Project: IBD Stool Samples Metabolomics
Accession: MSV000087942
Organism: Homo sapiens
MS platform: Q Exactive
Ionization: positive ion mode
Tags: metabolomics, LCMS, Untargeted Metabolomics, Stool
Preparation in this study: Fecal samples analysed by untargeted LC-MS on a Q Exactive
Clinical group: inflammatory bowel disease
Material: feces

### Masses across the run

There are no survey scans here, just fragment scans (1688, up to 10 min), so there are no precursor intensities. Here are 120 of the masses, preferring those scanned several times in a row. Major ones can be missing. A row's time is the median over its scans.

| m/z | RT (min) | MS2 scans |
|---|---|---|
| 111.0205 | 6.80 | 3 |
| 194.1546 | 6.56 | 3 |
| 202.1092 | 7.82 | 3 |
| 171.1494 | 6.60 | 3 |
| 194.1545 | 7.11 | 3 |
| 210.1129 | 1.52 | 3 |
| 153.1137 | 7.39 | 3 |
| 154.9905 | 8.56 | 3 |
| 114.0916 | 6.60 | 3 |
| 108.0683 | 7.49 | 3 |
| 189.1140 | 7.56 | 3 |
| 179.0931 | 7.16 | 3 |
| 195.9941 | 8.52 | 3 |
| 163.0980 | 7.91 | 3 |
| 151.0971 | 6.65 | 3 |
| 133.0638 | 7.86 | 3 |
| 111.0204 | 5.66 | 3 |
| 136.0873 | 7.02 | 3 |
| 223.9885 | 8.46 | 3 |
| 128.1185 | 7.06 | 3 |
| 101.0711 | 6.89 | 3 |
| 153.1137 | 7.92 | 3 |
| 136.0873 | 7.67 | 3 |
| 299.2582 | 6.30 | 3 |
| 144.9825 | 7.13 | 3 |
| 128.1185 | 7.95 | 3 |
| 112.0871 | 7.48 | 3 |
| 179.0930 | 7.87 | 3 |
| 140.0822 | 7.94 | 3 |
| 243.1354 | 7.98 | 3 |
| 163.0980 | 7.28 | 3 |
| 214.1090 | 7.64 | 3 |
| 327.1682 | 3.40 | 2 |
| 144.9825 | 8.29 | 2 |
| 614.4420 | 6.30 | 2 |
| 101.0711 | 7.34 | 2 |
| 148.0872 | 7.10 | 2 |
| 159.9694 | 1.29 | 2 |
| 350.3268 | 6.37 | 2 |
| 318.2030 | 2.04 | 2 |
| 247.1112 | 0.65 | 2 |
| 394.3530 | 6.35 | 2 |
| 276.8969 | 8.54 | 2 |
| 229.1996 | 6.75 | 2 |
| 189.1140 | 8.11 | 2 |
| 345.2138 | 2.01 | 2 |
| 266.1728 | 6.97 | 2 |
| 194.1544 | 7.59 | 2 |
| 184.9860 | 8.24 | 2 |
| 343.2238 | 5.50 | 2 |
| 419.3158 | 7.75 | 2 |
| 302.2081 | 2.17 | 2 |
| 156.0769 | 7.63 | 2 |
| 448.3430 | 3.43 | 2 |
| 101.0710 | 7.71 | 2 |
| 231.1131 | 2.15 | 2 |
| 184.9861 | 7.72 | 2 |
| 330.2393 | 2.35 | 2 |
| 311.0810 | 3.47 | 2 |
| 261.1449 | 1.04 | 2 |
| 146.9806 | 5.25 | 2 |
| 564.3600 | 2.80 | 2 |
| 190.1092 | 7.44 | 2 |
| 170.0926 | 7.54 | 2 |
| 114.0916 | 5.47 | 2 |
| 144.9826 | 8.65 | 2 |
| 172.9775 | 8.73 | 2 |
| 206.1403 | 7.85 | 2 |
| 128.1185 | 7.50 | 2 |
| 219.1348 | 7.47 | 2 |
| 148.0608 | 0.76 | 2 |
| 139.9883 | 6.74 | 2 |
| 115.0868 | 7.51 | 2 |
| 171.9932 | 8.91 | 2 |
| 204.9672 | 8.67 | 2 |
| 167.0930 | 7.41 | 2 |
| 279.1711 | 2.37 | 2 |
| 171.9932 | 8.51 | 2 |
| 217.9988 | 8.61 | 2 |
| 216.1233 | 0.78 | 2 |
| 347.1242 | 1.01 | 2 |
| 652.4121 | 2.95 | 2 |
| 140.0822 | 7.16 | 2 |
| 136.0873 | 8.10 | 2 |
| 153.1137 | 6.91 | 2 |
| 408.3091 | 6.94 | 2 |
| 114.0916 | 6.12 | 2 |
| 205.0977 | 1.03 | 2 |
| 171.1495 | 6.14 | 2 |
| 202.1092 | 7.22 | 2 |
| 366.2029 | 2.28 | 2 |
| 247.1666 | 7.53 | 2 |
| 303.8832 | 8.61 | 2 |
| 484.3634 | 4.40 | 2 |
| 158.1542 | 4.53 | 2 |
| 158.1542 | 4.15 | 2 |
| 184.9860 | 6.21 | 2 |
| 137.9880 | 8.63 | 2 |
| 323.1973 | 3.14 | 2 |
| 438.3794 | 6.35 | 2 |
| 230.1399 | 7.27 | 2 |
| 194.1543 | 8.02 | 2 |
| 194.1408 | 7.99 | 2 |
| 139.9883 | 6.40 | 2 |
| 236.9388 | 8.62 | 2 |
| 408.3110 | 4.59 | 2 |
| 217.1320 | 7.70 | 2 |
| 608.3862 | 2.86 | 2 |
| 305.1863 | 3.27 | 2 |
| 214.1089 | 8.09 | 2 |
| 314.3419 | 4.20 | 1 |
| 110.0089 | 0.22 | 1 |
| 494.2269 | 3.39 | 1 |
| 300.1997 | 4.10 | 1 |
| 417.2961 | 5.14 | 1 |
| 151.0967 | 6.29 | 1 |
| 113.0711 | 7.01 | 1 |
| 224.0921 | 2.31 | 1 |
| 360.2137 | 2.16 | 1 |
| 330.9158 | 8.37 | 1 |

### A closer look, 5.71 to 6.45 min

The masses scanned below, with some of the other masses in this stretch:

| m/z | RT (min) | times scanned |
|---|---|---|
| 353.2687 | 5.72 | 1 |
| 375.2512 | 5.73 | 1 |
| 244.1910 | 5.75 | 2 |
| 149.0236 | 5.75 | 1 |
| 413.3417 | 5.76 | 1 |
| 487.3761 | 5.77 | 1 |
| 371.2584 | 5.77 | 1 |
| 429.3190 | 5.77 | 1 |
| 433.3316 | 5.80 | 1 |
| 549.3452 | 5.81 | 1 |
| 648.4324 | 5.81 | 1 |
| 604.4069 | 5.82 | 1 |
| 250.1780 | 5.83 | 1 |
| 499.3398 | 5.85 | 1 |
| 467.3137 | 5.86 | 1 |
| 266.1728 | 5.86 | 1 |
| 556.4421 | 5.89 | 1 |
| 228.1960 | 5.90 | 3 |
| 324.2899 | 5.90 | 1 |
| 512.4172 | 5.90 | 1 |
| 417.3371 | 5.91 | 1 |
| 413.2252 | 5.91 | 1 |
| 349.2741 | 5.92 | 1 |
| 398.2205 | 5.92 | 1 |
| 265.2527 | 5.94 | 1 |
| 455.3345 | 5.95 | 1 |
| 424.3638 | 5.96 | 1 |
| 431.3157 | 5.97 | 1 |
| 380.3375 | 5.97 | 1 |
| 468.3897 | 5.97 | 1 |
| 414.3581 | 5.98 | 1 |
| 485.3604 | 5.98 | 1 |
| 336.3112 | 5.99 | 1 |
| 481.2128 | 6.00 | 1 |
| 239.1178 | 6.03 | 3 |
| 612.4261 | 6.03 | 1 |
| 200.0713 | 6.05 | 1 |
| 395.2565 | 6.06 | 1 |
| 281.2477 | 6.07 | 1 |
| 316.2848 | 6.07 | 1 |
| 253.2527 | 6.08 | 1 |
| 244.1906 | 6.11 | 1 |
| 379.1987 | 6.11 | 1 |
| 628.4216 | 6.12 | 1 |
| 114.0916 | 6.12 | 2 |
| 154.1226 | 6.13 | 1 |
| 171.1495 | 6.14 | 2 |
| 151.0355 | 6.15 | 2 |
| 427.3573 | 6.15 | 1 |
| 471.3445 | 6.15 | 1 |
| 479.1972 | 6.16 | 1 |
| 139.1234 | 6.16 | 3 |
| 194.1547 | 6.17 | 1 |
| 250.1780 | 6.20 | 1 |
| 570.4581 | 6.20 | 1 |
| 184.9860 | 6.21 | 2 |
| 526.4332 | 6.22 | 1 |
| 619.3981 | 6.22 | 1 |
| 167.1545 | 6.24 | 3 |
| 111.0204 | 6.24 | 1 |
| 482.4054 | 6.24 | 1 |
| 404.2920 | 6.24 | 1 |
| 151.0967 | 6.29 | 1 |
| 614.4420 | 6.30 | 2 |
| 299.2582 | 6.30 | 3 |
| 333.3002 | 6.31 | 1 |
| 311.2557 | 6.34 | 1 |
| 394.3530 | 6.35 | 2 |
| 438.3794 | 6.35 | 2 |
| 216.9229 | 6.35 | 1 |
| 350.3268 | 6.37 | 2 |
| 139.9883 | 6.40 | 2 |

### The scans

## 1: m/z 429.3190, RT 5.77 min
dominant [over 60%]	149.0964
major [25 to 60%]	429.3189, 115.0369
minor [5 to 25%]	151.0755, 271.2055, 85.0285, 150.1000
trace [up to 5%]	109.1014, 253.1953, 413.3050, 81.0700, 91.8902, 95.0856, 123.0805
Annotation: C22H46NaO6+; most likely C22H46O6 as [M+Na]+. No structure assigned. A better scan would help confirm this.
Peak assignments:
  429.3189: C22H46NaO6+ (precursor)
  151.0755: C9H11O2+
  149.0964: C10H13O+
  115.0369: C3H8NaO3+
  109.1014: C8H13+
  85.0285: C4H5O2+

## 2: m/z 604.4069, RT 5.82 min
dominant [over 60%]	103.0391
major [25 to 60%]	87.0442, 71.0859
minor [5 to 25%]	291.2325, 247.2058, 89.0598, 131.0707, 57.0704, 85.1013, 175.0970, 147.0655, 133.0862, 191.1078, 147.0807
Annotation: Tentatively CCCCCCCCCc1ccc(OCCOCCOCCOCCOCCOCCOCCOCC(=O)O)cc1 or a related isomer (C31H54O10, [M+NH4]+). Class: Phenol ethers.
Peak assignments:
  291.2325: C19H31O2+
  247.2058: C17H27O+
  191.1078: C12H15O2+
  175.0970: C8H15O4+
  147.0807: C10H11O+
  147.0655: C6H11O4+
  133.0862: C6H13O3+
  131.0707: C6H11O3+
  103.0391: C4H7O3+
  89.0598: C4H9O2+
  87.0442: C4H7O2+
  85.1013: C6H13+
  71.0859: C5H11+
  57.0704: C4H9+
Chance of each structure for C31H54O10 [M+NH4]+:
  CCCCCCCCCc1ccc(OCCOCCOCCOCCOCCOCCOCCOCC(=O)O)cc1 0.39
  CCC(C)CCC(CC)c1ccc(OCCOCCOCCOCCOCCOCCOCCOCC(=O)O)cc1 0.05
  CCCCCCC(C)(C)c1ccc(OCCOCCOCCOCCOCCOCCOCCOCC(=O)O)cc1 (in silico) 0.03
  other 0.53

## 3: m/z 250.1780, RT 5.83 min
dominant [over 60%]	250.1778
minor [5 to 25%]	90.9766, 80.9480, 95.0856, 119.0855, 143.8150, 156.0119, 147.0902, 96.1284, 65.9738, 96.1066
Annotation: The ion is C13H25NNaO2+. Another ion of the same compound would help confirm this.

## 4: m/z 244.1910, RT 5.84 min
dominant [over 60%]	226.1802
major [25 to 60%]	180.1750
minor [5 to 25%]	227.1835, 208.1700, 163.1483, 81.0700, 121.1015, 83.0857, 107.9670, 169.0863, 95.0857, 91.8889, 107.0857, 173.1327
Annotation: C13H26NO3+; most likely C13H25NO3 as [M+H]+. No structure assigned. Class: Fatty Acyls.
Peak assignments:
  226.1802: C13H24NO2+ (H2O lost)
  208.1700: C13H22NO+ (2 H2O lost)
  180.1750: C12H22N+ (CH2O2 + H2O lost)
  173.1327: C13H17+
  163.1483: C12H19+
  121.1015: C9H13+
  107.0857: C8H11+
  95.0857: C7H11+ (C6H15NO3 lost)
  83.0857: C6H11+ (C7H15NO3 lost)
  81.0700: C6H9+ (C7H17NO3 lost)
Chance of each structure for C13H25NO3 [M+H]+:
  13-amino-13-oxotridecanoic acid, NC(=O)CCCCCCCCCCCC(=O)O (in silico) 0.21
  other 0.79

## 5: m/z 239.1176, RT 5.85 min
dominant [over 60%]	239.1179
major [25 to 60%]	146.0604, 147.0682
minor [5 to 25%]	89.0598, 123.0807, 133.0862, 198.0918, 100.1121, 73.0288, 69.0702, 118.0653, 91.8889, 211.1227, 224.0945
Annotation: Tentative composition C15H15N2O+. A better scan would help confirm this.
Peak assignments:
  239.1179: C15H15N2O+ (precursor)
  224.0945: C14H12N2O+•
  211.1227: C14H15N2+ (CO lost)
  198.0918: C13H12NO+ (C2H3N lost)
  147.0682: C9H9NO+•
  146.0604: C9H8NO+ (C6H7N lost)
  123.0807: C8H11O+ (C7H4N2 lost)
  118.0653: C8H8N+ (C7H7NO lost)
  69.0702: C5H9+ (C10H6N2O lost)

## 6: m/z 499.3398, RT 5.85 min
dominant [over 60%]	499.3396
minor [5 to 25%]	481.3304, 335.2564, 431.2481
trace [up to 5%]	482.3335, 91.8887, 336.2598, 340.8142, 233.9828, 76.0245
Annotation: Tentative composition C29H48NaO5+.

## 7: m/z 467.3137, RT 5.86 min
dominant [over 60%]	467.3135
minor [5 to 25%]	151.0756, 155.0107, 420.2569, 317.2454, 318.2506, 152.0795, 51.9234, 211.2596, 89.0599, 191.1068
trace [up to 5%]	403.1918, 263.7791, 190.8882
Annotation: Tentative composition C28H44NaO4+. A better scan would help confirm this.

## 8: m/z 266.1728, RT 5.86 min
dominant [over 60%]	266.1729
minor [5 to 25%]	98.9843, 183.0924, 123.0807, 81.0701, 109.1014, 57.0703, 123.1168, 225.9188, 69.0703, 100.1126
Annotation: C13H25NNaO3+; most likely C13H25NO3 as [M+Na]+. No structure assigned. Another ion of the same compound would help confirm this.
Peak assignments:
  266.1729: C13H25NNaO3+ (precursor)
  123.1168: C9H15+ (C4H10NNaO3 lost)
  123.0807: C8H11O+
  109.1014: C8H13+ (C5H12NNaO3 lost)
  100.1126: C6H14N+ (C7H11NaO3 lost)
  81.0701: C6H9+ (C7H16NNaO3 lost)
  69.0703: C5H9+ (C8H16NNaO3 lost)
  57.0703: C4H9+

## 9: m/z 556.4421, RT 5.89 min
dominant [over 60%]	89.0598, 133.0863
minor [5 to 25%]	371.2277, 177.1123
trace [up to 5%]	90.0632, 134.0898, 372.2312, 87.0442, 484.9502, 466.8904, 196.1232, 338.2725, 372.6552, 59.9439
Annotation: [M+NH4]+ of C28H58O9; probably Octaethylene glycol monododecyl ether, CCCCCCCCCCCCOCCOCCOCCOCCOCCOCCOCCOCCO or a near isomer. Class: Organooxygen compounds.
Peak assignments:
  371.2277: C16H35O9+ (C12H27N lost)
  177.1123: C8H17O4+
  133.0863: C6H13O3+
  89.0598: C4H9O2+

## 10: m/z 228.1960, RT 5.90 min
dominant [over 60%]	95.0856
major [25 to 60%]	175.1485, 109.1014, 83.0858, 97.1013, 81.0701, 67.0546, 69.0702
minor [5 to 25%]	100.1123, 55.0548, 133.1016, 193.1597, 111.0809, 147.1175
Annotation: The ion is C13H26NO2+. Class: Fatty Acyls.
Peak assignments:
  193.1597: C13H21O+ (H2O + NH3 lost)
  175.1485: C13H19+ (2 H2O + NH3 lost)
  147.1175: C11H15+
  133.1016: C10H13+
  111.0809: C7H11O+ (C6H15NO lost)
  109.1014: C8H13+ (C5H13NO2 lost)
  100.1123: C6H14N+ (C7H12O2 lost)
  97.1013: C7H13+ (C6H13NO2 lost)
  95.0856: C7H11+ (C6H15NO2 lost)
  83.0858: C6H11+ (C7H15NO2 lost)
  81.0701: C6H9+ (C7H17NO2 lost)
  69.0702: C5H9+ (C8H17NO2 lost)
  67.0546: C5H7+ (C8H19NO2 lost)
  55.0548: C4H7+ (C9H19NO2 lost)

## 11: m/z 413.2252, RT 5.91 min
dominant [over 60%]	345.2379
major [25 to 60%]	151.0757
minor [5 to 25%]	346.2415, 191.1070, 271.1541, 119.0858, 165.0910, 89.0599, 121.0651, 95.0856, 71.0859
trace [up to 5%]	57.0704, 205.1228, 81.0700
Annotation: Low-mass fragments fit 151.0757 C9H11O2+, 121.0651 C8H9O+, 119.0858 C9H11+, 95.0856 C7H11+, 89.0599 C4H9O2+, 71.0859 C5H11+.

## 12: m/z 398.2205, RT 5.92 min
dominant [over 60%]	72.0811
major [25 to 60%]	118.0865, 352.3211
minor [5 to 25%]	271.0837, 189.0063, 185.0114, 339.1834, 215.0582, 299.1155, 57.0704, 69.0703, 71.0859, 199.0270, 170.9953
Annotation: Candidate ion formulas, none certain: C17H36NO7S+ 0.08. Low-mass fragments fit 118.0865 C5H12NO2+, 72.0811 C4H10N+, 71.0859 C5H11+, 69.0703 C5H9+, 57.0704 C4H9+.

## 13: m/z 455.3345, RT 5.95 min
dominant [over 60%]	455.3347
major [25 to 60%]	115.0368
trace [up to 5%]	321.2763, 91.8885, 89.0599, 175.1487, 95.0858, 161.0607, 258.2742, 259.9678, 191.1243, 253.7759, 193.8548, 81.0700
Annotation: Tentative composition C24H48NaO6+.
Peak assignments:
  455.3347: C24H48NaO6+ (precursor)
  321.2763: C19H38NaO2+ (C5H10O4 lost)
  175.1487: C13H19+
  115.0368: C3H8NaO3+
  95.0858: C7H11+
  81.0700: C6H9+

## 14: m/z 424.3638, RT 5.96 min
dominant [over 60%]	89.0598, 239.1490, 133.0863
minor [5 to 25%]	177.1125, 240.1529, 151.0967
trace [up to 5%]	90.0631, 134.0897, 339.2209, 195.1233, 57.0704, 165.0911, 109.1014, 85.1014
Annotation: [M+NH4]+ of C22H46O6; probably Laureth-5, CCCCCCCCCCCCOCCOCCOCCOCCOCCO or a near isomer. Class: Organooxygen compounds.
Peak assignments:
  239.1490: C10H23O6+ (C12H27N lost)
  151.0967: C6H15O4+
Chance of each structure for C22H46O6 [M+NH4]+:
  Laureth-5, CCCCCCCCCCCCOCCOCCOCCOCCOCCO 0.49
  CCCCCCCCCCC(C)OCCOCCOCCOCCOCCO 0.17
  CCCCCCCCCC(CC)OCCOCCOCCOCCOCCO 0.09
  CCCCCCCC(CCCC)OCCOCCOCCOCCOCCO 0.04
  other 0.21

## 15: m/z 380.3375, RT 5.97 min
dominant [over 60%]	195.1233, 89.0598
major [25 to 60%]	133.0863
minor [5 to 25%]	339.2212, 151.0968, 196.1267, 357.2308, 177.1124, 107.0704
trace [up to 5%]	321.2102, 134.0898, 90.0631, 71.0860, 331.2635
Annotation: Tentatively 3,6,9,12-Tetraoxatetracosan-1-ol, CCCCCCCCCCCCOCCOCCOCCOCCO or a related isomer (C20H42O5, [M+NH4]+). Class: Organooxygen compounds.
Peak assignments:
  195.1233: C8H19O5+ (C12H27N lost)
  151.0968: C6H15O4+
  107.0704: C4H11O3+

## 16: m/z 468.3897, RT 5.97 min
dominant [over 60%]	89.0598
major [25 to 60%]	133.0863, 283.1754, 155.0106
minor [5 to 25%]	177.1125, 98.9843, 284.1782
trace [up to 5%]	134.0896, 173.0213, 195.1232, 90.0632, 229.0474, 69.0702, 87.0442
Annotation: C24H54NO7+; most likely C24H50O7 as [M+NH4]+. No structure assigned. Class: Organooxygen compounds.
Peak assignments:
  283.1754: C12H27O7+ (C12H27N lost)
Chance of each structure for C24H50O7 [M+NH4]+:
  Hexaethylene glycol monododecyl ether, CCCCCCCCCCCCOCCOCCOCCOCCOCCOCCO 0.16
  CCCCCCCC(CCCC)OCCOCCOCCOCCOCCOCCO 0.06
  CCCCCCCCCCC(C)OCCOCCOCCOCCOCCOCCO (in silico) 0.05
  other 0.73

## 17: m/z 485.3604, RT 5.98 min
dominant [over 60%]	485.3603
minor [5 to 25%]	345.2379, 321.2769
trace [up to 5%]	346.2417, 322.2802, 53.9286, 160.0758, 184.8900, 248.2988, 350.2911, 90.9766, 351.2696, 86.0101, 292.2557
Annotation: Tentative composition C29H50NaO4+. Another ion of the same compound would help confirm this.

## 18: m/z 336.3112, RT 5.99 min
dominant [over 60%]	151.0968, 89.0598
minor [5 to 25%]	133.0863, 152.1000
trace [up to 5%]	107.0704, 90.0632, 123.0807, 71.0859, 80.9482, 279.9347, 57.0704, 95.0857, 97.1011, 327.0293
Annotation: [M+NH4]+ of C18H38O4; probably Triethylene Glycol Monododecyl Ether, CCCCCCCCCCCCOCCOCCOCCO or a near isomer. Class: Organooxygen compounds.
Peak assignments:
  151.0968: C6H15O4+ (C12H27N lost)
  107.0704: C4H11O3+

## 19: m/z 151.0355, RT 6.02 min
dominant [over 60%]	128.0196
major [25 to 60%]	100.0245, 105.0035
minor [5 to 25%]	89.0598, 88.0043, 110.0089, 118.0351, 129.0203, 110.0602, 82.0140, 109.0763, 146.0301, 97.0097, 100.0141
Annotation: Reads as magnesium adduct ion (MgC5H7N2O2+).

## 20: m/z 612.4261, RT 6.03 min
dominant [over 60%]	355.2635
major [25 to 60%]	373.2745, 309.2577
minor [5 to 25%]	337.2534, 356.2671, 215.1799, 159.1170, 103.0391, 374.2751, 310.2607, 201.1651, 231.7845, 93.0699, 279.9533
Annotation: C37H58NO6+; most likely C37H54O6 as [M+NH4]+. No structure assigned.
Peak assignments:
  373.2745: C24H37O3+
  355.2635: C24H35O2+
  337.2534: C24H33O+
  309.2577: C23H33+
  215.1799: C16H23+
  201.1651: C15H21+
  159.1170: C12H15+
  103.0391: C4H7O3+
  93.0699: C7H9+

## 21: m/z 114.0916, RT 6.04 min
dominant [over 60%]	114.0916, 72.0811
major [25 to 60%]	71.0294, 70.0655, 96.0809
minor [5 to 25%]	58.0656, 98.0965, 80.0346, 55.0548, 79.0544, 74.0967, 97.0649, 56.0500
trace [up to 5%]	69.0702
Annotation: The ion is C6H12NO+.
Peak assignments:
  114.0916: C6H12NO+ (precursor)
  97.0649: C6H9O+ (NH3 lost)
  96.0809: C6H10N+ (H2O lost)
  79.0544: C6H7+ (H2O + NH3 lost)
  72.0811: C4H10N+ (C2H2O lost)
  70.0655: C4H8N+ (C2H4O lost)
  69.0702: C5H9+ (CH3NO lost)
  58.0656: C3H8N+ (C3H4O lost)
  56.0500: C3H6N+ (C3H6O lost)
  55.0548: C4H7+ (C2H5NO lost)

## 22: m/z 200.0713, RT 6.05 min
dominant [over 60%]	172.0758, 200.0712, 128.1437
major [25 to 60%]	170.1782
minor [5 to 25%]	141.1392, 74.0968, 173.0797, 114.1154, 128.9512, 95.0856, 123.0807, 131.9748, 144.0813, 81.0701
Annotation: Tentative composition C12H10NO2+. The call may need more than this one scan.

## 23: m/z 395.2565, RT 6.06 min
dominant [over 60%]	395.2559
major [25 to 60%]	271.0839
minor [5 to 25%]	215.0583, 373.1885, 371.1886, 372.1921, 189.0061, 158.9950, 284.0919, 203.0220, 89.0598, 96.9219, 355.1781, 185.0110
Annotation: Tentative composition C19H40O6P+. A better scan would help confirm this. Much of the strong signal is not assigned to this ion.

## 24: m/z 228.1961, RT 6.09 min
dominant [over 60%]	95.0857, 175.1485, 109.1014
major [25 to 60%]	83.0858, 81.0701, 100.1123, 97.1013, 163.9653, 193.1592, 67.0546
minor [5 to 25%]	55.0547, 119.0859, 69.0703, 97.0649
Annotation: The ion is C13H26NO2+. Class: Fatty Acyls.
Peak assignments:
  193.1592: C13H21O+ (H2O + NH3 lost)
  175.1485: C13H19+ (2 H2O + NH3 lost)
  119.0859: C9H11+
  109.1014: C8H13+ (C5H13NO2 lost)
  100.1123: C6H14N+ (C7H12O2 lost)
  97.1013: C7H13+ (C6H13NO2 lost)
  97.0649: C6H9O+ (C7H17NO lost)
  95.0857: C7H11+ (C6H15NO2 lost)
  83.0858: C6H11+ (C7H15NO2 lost)
  81.0701: C6H9+ (C7H17NO2 lost)
  69.0703: C5H9+ (C8H17NO2 lost)
  67.0546: C5H7+ (C8H19NO2 lost)
  55.0547: C4H7+ (C9H19NO2 lost)

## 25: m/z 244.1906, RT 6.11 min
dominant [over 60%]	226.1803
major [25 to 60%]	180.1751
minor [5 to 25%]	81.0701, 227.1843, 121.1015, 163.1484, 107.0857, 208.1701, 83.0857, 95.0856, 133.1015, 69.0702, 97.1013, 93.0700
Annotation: C13H26NO3+; most likely C13H25NO3 as [M+H]+. No structure assigned. Class: Fatty Acyls.
Peak assignments:
  226.1803: C13H24NO2+ (H2O lost)
  208.1701: C13H22NO+ (2 H2O lost)
  180.1751: C12H22N+ (CH2O2 + H2O lost)
  163.1484: C12H19+
  133.1015: C10H13+
  121.1015: C9H13+
  107.0857: C8H11+
  97.1013: C7H13+ (C6H13NO3 lost)
  95.0856: C7H11+ (C6H15NO3 lost)
  93.0700: C7H9+
  83.0857: C6H11+ (C7H15NO3 lost)
  81.0701: C6H9+ (C7H17NO3 lost)
  69.0702: C5H9+ (C8H17NO3 lost)
Chance of each structure for C13H25NO3 [M+H]+:
  13-amino-13-oxotridecanoic acid, NC(=O)CCCCCCCCCCCC(=O)O (in silico) 0.21
  other 0.79

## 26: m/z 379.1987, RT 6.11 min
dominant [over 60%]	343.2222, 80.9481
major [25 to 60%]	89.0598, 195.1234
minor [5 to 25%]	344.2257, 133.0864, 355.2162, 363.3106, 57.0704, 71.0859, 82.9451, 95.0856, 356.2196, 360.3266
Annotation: Losses from the precursor: HCl to 343.2222. Low-mass fragments fit 133.0864 C6H13O3+, 95.0856 C7H11+, 89.0598 C4H9O2+, 71.0859 C5H11+, 57.0704 C4H9+.

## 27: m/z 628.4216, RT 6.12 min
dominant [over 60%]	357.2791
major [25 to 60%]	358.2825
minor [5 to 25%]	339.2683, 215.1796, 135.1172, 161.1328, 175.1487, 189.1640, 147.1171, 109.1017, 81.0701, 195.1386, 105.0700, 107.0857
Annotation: Tentative composition C37H58NO7+.
Peak assignments:
  357.2791: C24H37O2+
  339.2683: C24H35O+
  215.1796: C16H23+
  195.1386: C12H19O2+
  189.1640: C14H21+
  175.1487: C13H19+
  161.1328: C12H17+
  147.1171: C11H15+
  135.1172: C10H15+
  109.1017: C8H13+
  107.0857: C8H11+
  105.0700: C8H9+
  81.0701: C6H9+

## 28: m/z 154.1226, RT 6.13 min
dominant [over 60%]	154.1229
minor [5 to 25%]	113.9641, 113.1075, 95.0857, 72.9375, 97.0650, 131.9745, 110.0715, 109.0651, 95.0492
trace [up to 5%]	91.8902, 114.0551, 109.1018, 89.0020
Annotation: Tentative composition C9H16NO+. May be an in-source fragment.

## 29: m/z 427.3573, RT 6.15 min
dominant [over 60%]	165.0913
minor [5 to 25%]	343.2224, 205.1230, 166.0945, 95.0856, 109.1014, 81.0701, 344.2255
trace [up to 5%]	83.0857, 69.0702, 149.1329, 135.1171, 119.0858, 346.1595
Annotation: C29H47O2+; most likely C29H46O2 as [M+H]+. No structure assigned. Class: Prenol lipids.
Peak assignments:
  205.1230: C13H17O2+
  165.0913: C10H13O2+
  109.1014: C8H13+
  95.0856: C7H11+
  81.0701: C6H9+

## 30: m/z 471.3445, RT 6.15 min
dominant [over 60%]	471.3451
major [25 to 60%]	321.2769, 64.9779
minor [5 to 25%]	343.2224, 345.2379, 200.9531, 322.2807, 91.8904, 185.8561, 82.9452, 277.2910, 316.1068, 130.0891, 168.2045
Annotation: Tentative composition C28H48NaO4+. Another ion of the same compound would help confirm this.

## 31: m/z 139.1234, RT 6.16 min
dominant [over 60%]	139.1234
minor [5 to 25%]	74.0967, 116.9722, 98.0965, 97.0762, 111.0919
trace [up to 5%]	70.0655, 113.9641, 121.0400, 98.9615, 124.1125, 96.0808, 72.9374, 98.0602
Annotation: Tentative composition C8H15N2+. A better scan would help confirm this.
Peak assignments:
  139.1234: C8H15N2+ (precursor)
  111.0919: C6H11N2+ (C2H4 lost)
  98.0965: C6H12N+ (C2H3N lost)
  97.0762: C5H9N2+ (C3H6 lost)
  96.0808: C6H10N+ (C2H5N lost)
  74.0967: C4H12N+ (C4H3N lost)
  70.0655: C4H8N+ (C4H7N lost)

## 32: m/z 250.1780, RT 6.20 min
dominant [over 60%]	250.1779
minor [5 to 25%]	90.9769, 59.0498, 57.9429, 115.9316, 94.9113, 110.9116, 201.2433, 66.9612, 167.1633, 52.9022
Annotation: Tentative composition C13H25NNaO2+. Another ion of the same compound would help confirm this.

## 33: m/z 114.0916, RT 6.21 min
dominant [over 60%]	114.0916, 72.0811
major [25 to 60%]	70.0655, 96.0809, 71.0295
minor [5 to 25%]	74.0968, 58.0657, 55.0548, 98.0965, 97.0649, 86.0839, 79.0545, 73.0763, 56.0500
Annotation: The ion is C6H12NO+.
Peak assignments:
  114.0916: C6H12NO+ (precursor)
  97.0649: C6H9O+ (NH3 lost)
  96.0809: C6H10N+ (H2O lost)
  79.0545: C6H7+ (H2O + NH3 lost)
  72.0811: C4H10N+ (C2H2O lost)
  70.0655: C4H8N+ (C2H4O lost)
  58.0657: C3H8N+ (C3H4O lost)
  56.0500: C3H6N+ (C3H6O lost)
  55.0548: C4H7+ (C2H5NO lost)

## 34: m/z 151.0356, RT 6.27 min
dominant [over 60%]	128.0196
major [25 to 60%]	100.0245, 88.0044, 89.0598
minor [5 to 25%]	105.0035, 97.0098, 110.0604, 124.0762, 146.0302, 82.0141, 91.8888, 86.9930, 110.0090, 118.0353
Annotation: Reads as magnesium adduct ion (MgC5H7N2O2+). A better scan would help confirm this.

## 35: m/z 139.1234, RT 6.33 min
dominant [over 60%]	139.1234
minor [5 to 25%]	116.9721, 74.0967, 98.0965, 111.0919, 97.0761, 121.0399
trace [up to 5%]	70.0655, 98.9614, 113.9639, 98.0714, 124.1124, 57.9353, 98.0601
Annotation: Tentative composition C8H15N2+. A better scan would help confirm this.
Peak assignments:
  139.1234: C8H15N2+ (precursor)
  111.0919: C6H11N2+ (C2H4 lost)
  98.0965: C6H12N+ (C2H3N lost)
  97.0761: C5H9N2+ (C3H6 lost)
  74.0967: C4H12N+ (C4H3N lost)
  70.0655: C4H8N+ (C4H7N lost)

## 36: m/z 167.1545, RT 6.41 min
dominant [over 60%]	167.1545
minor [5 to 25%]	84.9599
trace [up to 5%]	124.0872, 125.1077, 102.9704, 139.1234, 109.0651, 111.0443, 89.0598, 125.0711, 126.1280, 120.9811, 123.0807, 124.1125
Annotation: Tentative composition C10H19N2+. The call may need more than this one scan.

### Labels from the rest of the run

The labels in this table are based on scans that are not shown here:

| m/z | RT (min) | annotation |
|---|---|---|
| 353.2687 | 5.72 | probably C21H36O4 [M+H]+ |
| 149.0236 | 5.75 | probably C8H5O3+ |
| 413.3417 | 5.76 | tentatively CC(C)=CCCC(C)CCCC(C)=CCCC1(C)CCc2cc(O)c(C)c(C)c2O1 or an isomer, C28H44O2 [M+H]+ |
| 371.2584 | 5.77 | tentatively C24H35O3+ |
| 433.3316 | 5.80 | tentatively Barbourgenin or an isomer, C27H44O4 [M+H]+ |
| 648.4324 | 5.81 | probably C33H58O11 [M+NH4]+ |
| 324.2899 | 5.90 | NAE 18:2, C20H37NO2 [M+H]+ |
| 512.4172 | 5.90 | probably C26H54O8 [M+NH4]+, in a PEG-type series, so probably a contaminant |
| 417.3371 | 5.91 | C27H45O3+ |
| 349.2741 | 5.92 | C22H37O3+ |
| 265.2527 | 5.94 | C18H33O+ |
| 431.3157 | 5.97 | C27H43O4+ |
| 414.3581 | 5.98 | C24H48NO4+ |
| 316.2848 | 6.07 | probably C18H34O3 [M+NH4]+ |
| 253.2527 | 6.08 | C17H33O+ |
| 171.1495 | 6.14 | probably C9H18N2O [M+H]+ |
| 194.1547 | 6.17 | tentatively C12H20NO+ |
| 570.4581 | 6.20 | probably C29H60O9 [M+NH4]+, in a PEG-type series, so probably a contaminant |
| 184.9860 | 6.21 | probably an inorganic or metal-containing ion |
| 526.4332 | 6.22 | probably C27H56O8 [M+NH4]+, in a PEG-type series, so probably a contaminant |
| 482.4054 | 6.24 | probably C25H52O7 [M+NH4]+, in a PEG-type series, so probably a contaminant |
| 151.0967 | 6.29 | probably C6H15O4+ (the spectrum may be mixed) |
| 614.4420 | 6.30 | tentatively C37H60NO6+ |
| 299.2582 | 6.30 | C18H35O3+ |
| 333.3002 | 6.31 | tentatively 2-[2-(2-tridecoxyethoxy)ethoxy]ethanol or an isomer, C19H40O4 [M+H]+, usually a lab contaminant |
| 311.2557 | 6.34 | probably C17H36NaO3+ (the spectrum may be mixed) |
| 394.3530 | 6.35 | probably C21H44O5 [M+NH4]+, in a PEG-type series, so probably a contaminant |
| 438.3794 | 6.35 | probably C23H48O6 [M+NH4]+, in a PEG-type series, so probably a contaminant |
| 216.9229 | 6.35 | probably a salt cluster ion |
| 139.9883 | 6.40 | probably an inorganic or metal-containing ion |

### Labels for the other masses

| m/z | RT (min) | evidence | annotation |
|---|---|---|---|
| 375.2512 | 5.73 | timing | probably [M+Na]+ of the molecule that gives 353.2687 (C21H36O4) |
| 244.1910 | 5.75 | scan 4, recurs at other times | probably C13H25NO3 [M+H]+ (perhaps background, or a peak's tail) |
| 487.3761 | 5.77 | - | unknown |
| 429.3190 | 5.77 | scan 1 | probably C22H46O6 [M+Na]+ |
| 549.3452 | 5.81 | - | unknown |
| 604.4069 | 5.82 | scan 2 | tentatively CCCCCCCCCc1ccc(OCCOCCOCCOCCOCCOCCOCCOCC(=O)O)cc1 or an isomer, C31H54O10 [M+NH4]+, usually a lab contaminant |
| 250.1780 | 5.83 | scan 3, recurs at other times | probably C13H25NNaO2+ (perhaps background, or a peak's tail) |
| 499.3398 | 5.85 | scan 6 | tentatively C29H48NaO5+ |
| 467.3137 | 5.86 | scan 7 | tentatively C28H44NaO4+ |
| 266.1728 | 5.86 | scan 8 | probably C13H25NO3 [M+Na]+ |
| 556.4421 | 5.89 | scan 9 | likely Octaethylene glycol monododecyl ether or an isomer, C28H58O9 [M+NH4]+, usually a lab contaminant |
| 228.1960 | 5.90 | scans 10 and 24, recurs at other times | C13H26NO2+ (perhaps background, or a peak's tail) |
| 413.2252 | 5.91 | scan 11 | unknown |
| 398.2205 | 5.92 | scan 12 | unknown |
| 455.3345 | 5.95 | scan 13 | tentatively C24H48NaO6+ |
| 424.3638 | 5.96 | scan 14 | likely Laureth-5 or an isomer, C22H46O6 [M+NH4]+, usually a lab contaminant |
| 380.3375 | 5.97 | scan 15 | tentatively 3,6,9,12-Tetraoxatetracosan-1-ol or an isomer, C20H42O5 [M+NH4]+, usually a lab contaminant |
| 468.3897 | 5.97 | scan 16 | probably C24H50O7 [M+NH4]+, in a PEG-type series, so probably a contaminant |
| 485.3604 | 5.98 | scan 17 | tentatively C29H50NaO4+ |
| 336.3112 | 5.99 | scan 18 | likely Triethylene Glycol Monododecyl Ether or an isomer, C18H38O4 [M+NH4]+, usually a lab contaminant |
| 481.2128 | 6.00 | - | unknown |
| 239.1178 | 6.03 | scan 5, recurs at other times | tentatively C15H15N2O+ (perhaps background, or a peak's tail) |
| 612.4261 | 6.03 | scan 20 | probably C37H54O6 [M+NH4]+ |
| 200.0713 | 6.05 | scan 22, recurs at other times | tentatively C12H10NO2+ (perhaps background, or a peak's tail) |
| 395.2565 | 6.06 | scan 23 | tentatively C19H40O6P+ (the spectrum may be mixed) |
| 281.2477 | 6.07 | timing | probably [M+H-H2O]+ of the molecule that gives 316.2848 (C18H34O3) |
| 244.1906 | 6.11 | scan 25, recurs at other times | probably C13H25NO3 [M+H]+ (perhaps background, or a peak's tail) |
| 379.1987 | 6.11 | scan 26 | unknown |
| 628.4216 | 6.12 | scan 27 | tentatively C37H58NO7+ |
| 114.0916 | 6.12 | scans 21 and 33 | C6H12NO+ |
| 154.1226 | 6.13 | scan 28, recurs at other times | tentatively C9H16NO+ (perhaps background, or a peak's tail) |
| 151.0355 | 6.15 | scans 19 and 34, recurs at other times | probably a magnesium adduct ion (perhaps background, or a peak's tail) |
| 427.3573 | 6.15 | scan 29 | probably C29H46O2 [M+H]+ |
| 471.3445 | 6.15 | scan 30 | tentatively C28H48NaO4+ |
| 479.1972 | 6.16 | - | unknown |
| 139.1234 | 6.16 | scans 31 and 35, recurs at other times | tentatively C8H15N2+ (perhaps background, or a peak's tail) |
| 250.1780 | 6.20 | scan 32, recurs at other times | tentatively C13H25NNaO2+ (perhaps background, or a peak's tail) |
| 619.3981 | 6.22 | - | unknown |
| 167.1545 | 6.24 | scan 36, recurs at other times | tentatively C10H19N2+ (perhaps background, or a peak's tail) |
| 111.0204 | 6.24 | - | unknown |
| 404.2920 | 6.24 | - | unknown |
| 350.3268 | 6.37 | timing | probably [M+NH4]+ of the molecule that gives 333.3002 (tentatively 2-[2-(2-tridecoxyethoxy)ethoxy]ethanol or an isomer), usually a lab contaminant |

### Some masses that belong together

- At 5.72 min, 2 masses probably come from one molecule, C21H36O4: 353.2687 [M+H]+ and 375.2512 [M+Na]+.
- At 6.07 min, 2 masses probably come from one molecule, C18H34O3: 316.2848 [M+NH4]+ and 281.2477 [M+H-H2O]+.
- At 6.31 min, 2 masses probably come from one molecule, tentatively 2-[2-(2-tridecoxyethoxy)ethoxy]ethanol or an isomer (C19H40O4), usually a lab contaminant: 333.3002 [M+H]+ and 350.3268 [M+NH4]+.